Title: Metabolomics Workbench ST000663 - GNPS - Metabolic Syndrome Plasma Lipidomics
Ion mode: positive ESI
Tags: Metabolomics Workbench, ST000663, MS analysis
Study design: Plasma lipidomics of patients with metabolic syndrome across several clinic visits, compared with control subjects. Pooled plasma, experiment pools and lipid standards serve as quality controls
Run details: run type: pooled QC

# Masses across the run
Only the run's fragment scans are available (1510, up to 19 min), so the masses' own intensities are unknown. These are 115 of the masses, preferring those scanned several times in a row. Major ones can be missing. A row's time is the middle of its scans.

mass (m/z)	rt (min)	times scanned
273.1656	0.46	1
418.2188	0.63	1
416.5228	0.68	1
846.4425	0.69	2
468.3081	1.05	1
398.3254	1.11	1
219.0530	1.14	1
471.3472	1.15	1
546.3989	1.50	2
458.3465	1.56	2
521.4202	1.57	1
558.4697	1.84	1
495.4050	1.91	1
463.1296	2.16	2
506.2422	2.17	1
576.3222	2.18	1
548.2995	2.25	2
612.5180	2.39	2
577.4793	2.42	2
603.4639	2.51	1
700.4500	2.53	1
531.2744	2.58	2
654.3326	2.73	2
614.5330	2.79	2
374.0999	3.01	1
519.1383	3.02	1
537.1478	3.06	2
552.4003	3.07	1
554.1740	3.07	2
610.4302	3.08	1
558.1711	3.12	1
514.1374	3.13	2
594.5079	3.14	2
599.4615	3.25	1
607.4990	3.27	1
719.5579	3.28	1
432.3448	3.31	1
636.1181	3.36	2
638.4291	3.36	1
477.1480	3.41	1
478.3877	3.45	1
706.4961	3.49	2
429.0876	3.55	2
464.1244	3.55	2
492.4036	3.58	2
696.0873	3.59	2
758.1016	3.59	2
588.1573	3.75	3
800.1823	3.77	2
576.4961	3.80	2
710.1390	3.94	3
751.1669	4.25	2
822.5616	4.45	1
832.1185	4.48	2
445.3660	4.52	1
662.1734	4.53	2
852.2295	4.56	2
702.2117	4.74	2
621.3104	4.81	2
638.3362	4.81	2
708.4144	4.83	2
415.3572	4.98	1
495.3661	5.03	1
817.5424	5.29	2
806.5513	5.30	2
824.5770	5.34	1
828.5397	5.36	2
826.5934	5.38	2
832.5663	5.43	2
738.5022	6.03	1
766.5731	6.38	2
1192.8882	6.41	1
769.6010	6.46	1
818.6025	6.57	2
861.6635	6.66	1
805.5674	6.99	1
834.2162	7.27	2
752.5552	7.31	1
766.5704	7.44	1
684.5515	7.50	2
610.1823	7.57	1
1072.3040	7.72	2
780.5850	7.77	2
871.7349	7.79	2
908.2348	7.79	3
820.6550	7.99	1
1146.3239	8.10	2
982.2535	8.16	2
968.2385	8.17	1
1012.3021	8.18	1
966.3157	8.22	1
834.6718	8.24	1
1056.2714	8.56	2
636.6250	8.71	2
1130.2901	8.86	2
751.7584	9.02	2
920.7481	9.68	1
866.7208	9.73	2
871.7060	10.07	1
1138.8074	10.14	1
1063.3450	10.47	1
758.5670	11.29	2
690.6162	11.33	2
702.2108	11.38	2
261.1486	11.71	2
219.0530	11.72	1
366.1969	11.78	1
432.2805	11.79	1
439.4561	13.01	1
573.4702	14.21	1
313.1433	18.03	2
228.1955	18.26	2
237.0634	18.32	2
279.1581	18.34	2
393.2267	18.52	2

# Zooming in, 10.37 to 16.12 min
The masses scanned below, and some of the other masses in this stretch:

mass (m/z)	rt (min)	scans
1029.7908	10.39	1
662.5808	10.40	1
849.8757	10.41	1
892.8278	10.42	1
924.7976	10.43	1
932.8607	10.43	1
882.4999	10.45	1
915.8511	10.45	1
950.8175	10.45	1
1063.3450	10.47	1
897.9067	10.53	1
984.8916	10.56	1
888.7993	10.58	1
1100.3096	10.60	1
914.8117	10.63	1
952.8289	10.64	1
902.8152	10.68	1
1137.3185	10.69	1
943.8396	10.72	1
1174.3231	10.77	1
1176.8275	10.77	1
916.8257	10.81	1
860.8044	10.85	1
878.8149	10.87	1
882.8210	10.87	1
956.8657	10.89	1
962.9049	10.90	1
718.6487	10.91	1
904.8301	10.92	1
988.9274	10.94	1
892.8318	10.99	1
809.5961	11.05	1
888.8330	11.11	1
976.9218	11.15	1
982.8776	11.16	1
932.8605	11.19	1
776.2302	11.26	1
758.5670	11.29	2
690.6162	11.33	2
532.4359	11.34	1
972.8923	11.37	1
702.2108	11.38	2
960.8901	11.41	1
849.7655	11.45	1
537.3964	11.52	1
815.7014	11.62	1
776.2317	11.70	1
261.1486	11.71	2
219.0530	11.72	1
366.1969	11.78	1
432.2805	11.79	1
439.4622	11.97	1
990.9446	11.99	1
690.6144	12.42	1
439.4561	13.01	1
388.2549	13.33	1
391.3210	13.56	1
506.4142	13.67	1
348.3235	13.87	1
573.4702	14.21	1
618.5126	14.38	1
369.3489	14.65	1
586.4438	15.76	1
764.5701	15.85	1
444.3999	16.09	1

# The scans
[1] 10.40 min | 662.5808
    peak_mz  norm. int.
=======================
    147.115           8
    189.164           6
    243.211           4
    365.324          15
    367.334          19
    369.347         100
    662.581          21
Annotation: Ion formula probably C45H76NO2+. This scan alone may not settle the call. Much of the strong signal is not assigned to this ion.

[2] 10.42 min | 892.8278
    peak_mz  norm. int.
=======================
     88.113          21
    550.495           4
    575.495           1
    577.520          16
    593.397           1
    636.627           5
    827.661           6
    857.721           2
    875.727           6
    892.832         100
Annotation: Composition C56H110NO6+; not identified further. Likely class: Glycerolipids.
Annotated peaks:
892.832 = C56H110NO6+ (precursor)
636.627 = C41H82NO3+
577.520 = C37H69O4+

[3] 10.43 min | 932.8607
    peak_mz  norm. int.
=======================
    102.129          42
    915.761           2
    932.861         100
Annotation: Composition C59H114NO6+; not identified further. This scan alone may not settle the call.

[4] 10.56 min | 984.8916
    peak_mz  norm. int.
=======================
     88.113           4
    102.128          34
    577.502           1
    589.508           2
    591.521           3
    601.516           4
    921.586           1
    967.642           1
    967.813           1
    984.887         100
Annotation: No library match. Formula: undetermined. Small ions: 102.128 C6H16N+, 88.113 C5H14N+.

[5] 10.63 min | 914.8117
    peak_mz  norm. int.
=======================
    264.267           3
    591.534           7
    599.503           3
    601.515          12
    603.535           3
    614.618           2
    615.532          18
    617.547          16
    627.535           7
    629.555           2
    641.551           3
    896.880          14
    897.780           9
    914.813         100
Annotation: Composition C58H108NO6+; not identified further. Likely class: Glycerolipids.
Annotated peaks:
914.813 = C58H108NO6+ (precursor)
641.551 = C42H73O4+
627.535 = C41H71O4+
617.547 = C40H73O4+
615.532 = C40H71O4+
603.535 = C39H71O4+
601.515 = C39H69O4+
599.503 = C39H67O4+
591.534 = C38H71O4+
264.267 = C18H34N+

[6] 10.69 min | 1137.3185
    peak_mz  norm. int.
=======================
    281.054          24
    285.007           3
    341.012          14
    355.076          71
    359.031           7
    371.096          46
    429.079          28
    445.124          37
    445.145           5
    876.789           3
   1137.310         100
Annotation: Reads as siloxane background ion.

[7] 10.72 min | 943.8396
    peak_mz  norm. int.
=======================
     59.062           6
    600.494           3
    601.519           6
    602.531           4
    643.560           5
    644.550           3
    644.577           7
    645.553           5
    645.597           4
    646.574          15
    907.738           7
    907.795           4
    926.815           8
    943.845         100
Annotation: Composition C59H111N2O6+; not identified further. This ion alone may not settle the call.
Annotated peaks:
943.845 = C59H111N2O6+ (precursor)
926.815 = C59H108NO6+
907.795 = C59H105NO5+•
646.574 = C41H76NO4+
645.597 = C41H77N2O3+
645.553 = C40H73N2O4+
644.577 = C42H76O4+•
644.550 = C40H72N2O4+•
643.560 = C37H75N2O6+
602.531 = C35H72NO6+
600.494 = C38H66NO4+

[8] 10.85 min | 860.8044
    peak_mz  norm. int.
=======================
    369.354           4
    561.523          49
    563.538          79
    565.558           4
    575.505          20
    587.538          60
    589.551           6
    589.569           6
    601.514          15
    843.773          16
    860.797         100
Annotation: Formula only (level 4): ion C55H106NO5+; adduct uncertain.
Annotated peaks:
860.797 = C55H106NO5+ (precursor)
589.551 = C39H73O3+
587.538 = C39H71O3+
575.505 = C37H67O4+
565.558 = C37H73O3+
563.538 = C37H71O3+
561.523 = C37H69O3+
369.354 = C27H45+

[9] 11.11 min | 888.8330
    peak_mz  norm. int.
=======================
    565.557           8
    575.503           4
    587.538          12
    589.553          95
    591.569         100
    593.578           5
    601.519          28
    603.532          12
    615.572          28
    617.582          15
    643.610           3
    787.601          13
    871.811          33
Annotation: Ion formula probably C57H110NO5+.
Annotated peaks:
871.811 = C57H107O5+
617.582 = C41H77O3+
615.572 = C41H75O3+
603.532 = C39H71O4+
591.569 = C39H75O3+
589.553 = C39H73O3+
587.538 = C39H71O3+
565.557 = C37H73O3+

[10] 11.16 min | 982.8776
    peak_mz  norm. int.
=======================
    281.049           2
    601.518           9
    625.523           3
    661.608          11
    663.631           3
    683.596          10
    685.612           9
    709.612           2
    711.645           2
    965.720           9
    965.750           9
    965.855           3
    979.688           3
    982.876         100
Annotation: Composition C63H116NO6+; not identified further. Likely class: Glycerolipids.
Annotated peaks:
982.876 = C63H116NO6+ (precursor)
965.855 = C63H113O6+
711.645 = C44H87O6+
709.612 = C47H81O4+
685.612 = C45H81O4+
683.596 = C45H79O4+
661.608 = C43H81O4+
601.518 = C39H69O4+

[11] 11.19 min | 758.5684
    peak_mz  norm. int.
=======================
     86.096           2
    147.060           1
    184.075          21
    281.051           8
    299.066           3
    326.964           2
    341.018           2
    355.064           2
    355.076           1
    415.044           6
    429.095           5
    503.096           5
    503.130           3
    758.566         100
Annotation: Level 3: PC 34:2 | C42H80NO8P | [M+H]+.
Annotated peaks:
758.566 = C42H81NO8P+ (precursor)
299.066 = C13H16O6P+
184.075 = C12H10NO+
86.096 = C5H12N+

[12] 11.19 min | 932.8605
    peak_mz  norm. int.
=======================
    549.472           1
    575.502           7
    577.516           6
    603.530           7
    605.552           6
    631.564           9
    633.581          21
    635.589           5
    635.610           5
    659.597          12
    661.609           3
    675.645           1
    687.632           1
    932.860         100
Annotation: Composition C59H114NO6+; not identified further. Likely class: Glycerolipids.
Annotated peaks:
932.860 = C59H114NO6+ (precursor)
687.632 = C45H83O4+
661.609 = C43H81O4+
659.597 = C43H79O4+
633.581 = C41H77O4+
631.564 = C41H75O4+
605.552 = C39H73O4+
577.516 = C37H69O4+
575.502 = C37H67O4+

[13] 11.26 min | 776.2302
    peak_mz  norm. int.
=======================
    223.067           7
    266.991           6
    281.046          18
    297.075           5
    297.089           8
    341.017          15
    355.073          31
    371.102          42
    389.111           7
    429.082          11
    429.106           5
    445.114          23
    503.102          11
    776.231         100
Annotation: Reads as siloxane background ion.

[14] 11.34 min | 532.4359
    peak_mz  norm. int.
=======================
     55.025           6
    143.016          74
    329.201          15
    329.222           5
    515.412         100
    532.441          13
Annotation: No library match. Tentative formulas, best first: C30H62NO4S+, score 0.25. Losses from the precursor: NH3 to 515.412.

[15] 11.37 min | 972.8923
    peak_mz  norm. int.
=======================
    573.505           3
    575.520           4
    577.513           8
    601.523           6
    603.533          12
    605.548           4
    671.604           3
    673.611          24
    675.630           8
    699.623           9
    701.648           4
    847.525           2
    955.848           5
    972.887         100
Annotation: Composition C62H118NO6+; not identified further. Likely class: Glycerolipids.
Annotated peaks:
972.887 = C62H118NO6+ (precursor)
701.648 = C46H85O4+
675.630 = C44H83O4+
673.611 = C44H81O4+
605.548 = C39H73O4+
603.533 = C39H71O4+
575.520 = C34H71O6+
573.505 = C34H69O6+

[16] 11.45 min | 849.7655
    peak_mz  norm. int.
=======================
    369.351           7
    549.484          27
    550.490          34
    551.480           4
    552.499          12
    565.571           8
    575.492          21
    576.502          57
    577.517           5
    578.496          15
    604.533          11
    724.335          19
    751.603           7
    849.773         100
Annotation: Ion formula probably C53H102NO6+. What was isolated is the M+1 isotope of that ion.

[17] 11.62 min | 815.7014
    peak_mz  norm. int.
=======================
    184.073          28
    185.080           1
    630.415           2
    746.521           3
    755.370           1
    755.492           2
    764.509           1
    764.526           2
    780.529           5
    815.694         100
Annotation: SM 42:1;O2, C47H95N2O6P, [M+H]+; sphingomyelin by its class-specific fragments.
Annotated peaks:
815.694 = C47H96N2O6P+ (precursor)
184.073 = C5H15NO4P+

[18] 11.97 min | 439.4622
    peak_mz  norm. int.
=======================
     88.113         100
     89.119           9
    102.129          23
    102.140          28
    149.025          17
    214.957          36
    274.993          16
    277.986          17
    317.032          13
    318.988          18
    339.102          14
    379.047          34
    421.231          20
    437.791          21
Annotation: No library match. Formula: undetermined. Small ions: 102.129 C6H16N+, 88.113 C5H14N+.

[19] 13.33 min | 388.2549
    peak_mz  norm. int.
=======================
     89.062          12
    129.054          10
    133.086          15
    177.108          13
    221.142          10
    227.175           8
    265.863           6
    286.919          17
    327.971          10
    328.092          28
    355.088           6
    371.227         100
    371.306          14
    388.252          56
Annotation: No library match. Formula: undetermined.

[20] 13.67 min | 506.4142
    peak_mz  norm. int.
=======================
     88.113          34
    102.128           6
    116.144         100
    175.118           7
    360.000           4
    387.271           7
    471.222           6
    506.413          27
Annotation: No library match. Formula: undetermined. Small ions: 116.144 C7H18N+, 102.128 C6H16N+, 88.113 C5H14N+.

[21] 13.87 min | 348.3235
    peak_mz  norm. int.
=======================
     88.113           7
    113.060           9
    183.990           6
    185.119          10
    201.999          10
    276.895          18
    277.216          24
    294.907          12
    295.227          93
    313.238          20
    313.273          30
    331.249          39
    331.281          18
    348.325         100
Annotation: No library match. Formula: undetermined. Small ions: 113.060 C6H9O2+, 88.113 C5H14N+.

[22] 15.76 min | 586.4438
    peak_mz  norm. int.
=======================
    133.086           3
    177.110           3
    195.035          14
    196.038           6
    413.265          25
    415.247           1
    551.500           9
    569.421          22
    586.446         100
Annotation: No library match. Formula: undetermined. Losses from the precursor: NH3 to 569.421. Small ions: 133.086 C6H13O3+.

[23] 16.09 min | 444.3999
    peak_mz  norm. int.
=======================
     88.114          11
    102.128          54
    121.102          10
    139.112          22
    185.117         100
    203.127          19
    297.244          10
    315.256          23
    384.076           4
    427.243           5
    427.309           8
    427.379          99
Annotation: Composition C26H54NO4+; not identified further. Likely class: Fatty Acyls.
Annotated peaks:
427.379 = C26H51O4+
203.127 = C10H19O4+
185.117 = C10H17O3+
139.112 = C9H15O+
121.102 = C9H13+

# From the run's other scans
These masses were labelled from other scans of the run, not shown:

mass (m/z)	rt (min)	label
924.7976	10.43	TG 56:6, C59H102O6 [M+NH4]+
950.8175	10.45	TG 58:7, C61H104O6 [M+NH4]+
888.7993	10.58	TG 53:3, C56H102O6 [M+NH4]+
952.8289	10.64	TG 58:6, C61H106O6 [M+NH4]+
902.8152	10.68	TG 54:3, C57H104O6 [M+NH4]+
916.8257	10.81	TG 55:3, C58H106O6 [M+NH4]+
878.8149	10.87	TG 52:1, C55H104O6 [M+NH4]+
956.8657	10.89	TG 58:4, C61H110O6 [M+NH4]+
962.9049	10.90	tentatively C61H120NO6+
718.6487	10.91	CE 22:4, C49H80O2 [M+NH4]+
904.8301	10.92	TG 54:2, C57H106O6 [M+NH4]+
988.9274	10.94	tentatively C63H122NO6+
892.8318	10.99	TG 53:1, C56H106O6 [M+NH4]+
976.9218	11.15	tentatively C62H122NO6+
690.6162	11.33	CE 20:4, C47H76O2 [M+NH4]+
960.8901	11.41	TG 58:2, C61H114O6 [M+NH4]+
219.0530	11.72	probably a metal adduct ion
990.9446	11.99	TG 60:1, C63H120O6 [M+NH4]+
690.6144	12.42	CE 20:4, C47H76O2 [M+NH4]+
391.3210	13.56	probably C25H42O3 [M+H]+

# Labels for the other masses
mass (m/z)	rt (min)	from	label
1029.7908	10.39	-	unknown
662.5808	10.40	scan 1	tentatively C45H76NO2+ (the spectrum may be mixed)
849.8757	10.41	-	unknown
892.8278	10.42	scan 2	C56H110NO6+
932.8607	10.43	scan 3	probably C59H114NO6+
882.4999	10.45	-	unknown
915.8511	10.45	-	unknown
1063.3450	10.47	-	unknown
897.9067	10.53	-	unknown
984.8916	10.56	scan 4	unknown
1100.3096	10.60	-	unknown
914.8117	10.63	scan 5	C58H108NO6+
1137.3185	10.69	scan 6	probably a siloxane background ion
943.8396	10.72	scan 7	probably C59H111N2O6+
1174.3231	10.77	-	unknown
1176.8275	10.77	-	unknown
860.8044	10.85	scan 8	C55H106NO5+
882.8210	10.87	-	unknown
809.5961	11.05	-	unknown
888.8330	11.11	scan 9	tentatively C57H110NO5+
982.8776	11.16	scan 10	C63H116NO6+
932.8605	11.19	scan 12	C59H114NO6+
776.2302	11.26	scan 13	probably a siloxane background ion
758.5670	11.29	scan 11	PC 34:2, C42H80NO8P [M+H]+
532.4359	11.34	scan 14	unknown
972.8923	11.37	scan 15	C62H118NO6+
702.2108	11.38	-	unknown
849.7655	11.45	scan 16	perhaps an isotope peak of C53H102NO6+
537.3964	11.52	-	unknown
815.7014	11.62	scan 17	SM 42:1;O2, C47H95N2O6P [M+H]+
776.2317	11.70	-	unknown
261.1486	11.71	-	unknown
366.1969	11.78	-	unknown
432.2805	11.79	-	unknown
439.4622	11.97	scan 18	unknown
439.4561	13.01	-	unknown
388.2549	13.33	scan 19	unknown
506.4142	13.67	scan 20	unknown
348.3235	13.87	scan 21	unknown
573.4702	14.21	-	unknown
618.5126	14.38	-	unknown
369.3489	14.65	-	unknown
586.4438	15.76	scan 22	unknown
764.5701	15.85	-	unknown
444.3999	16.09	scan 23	C26H54NO4+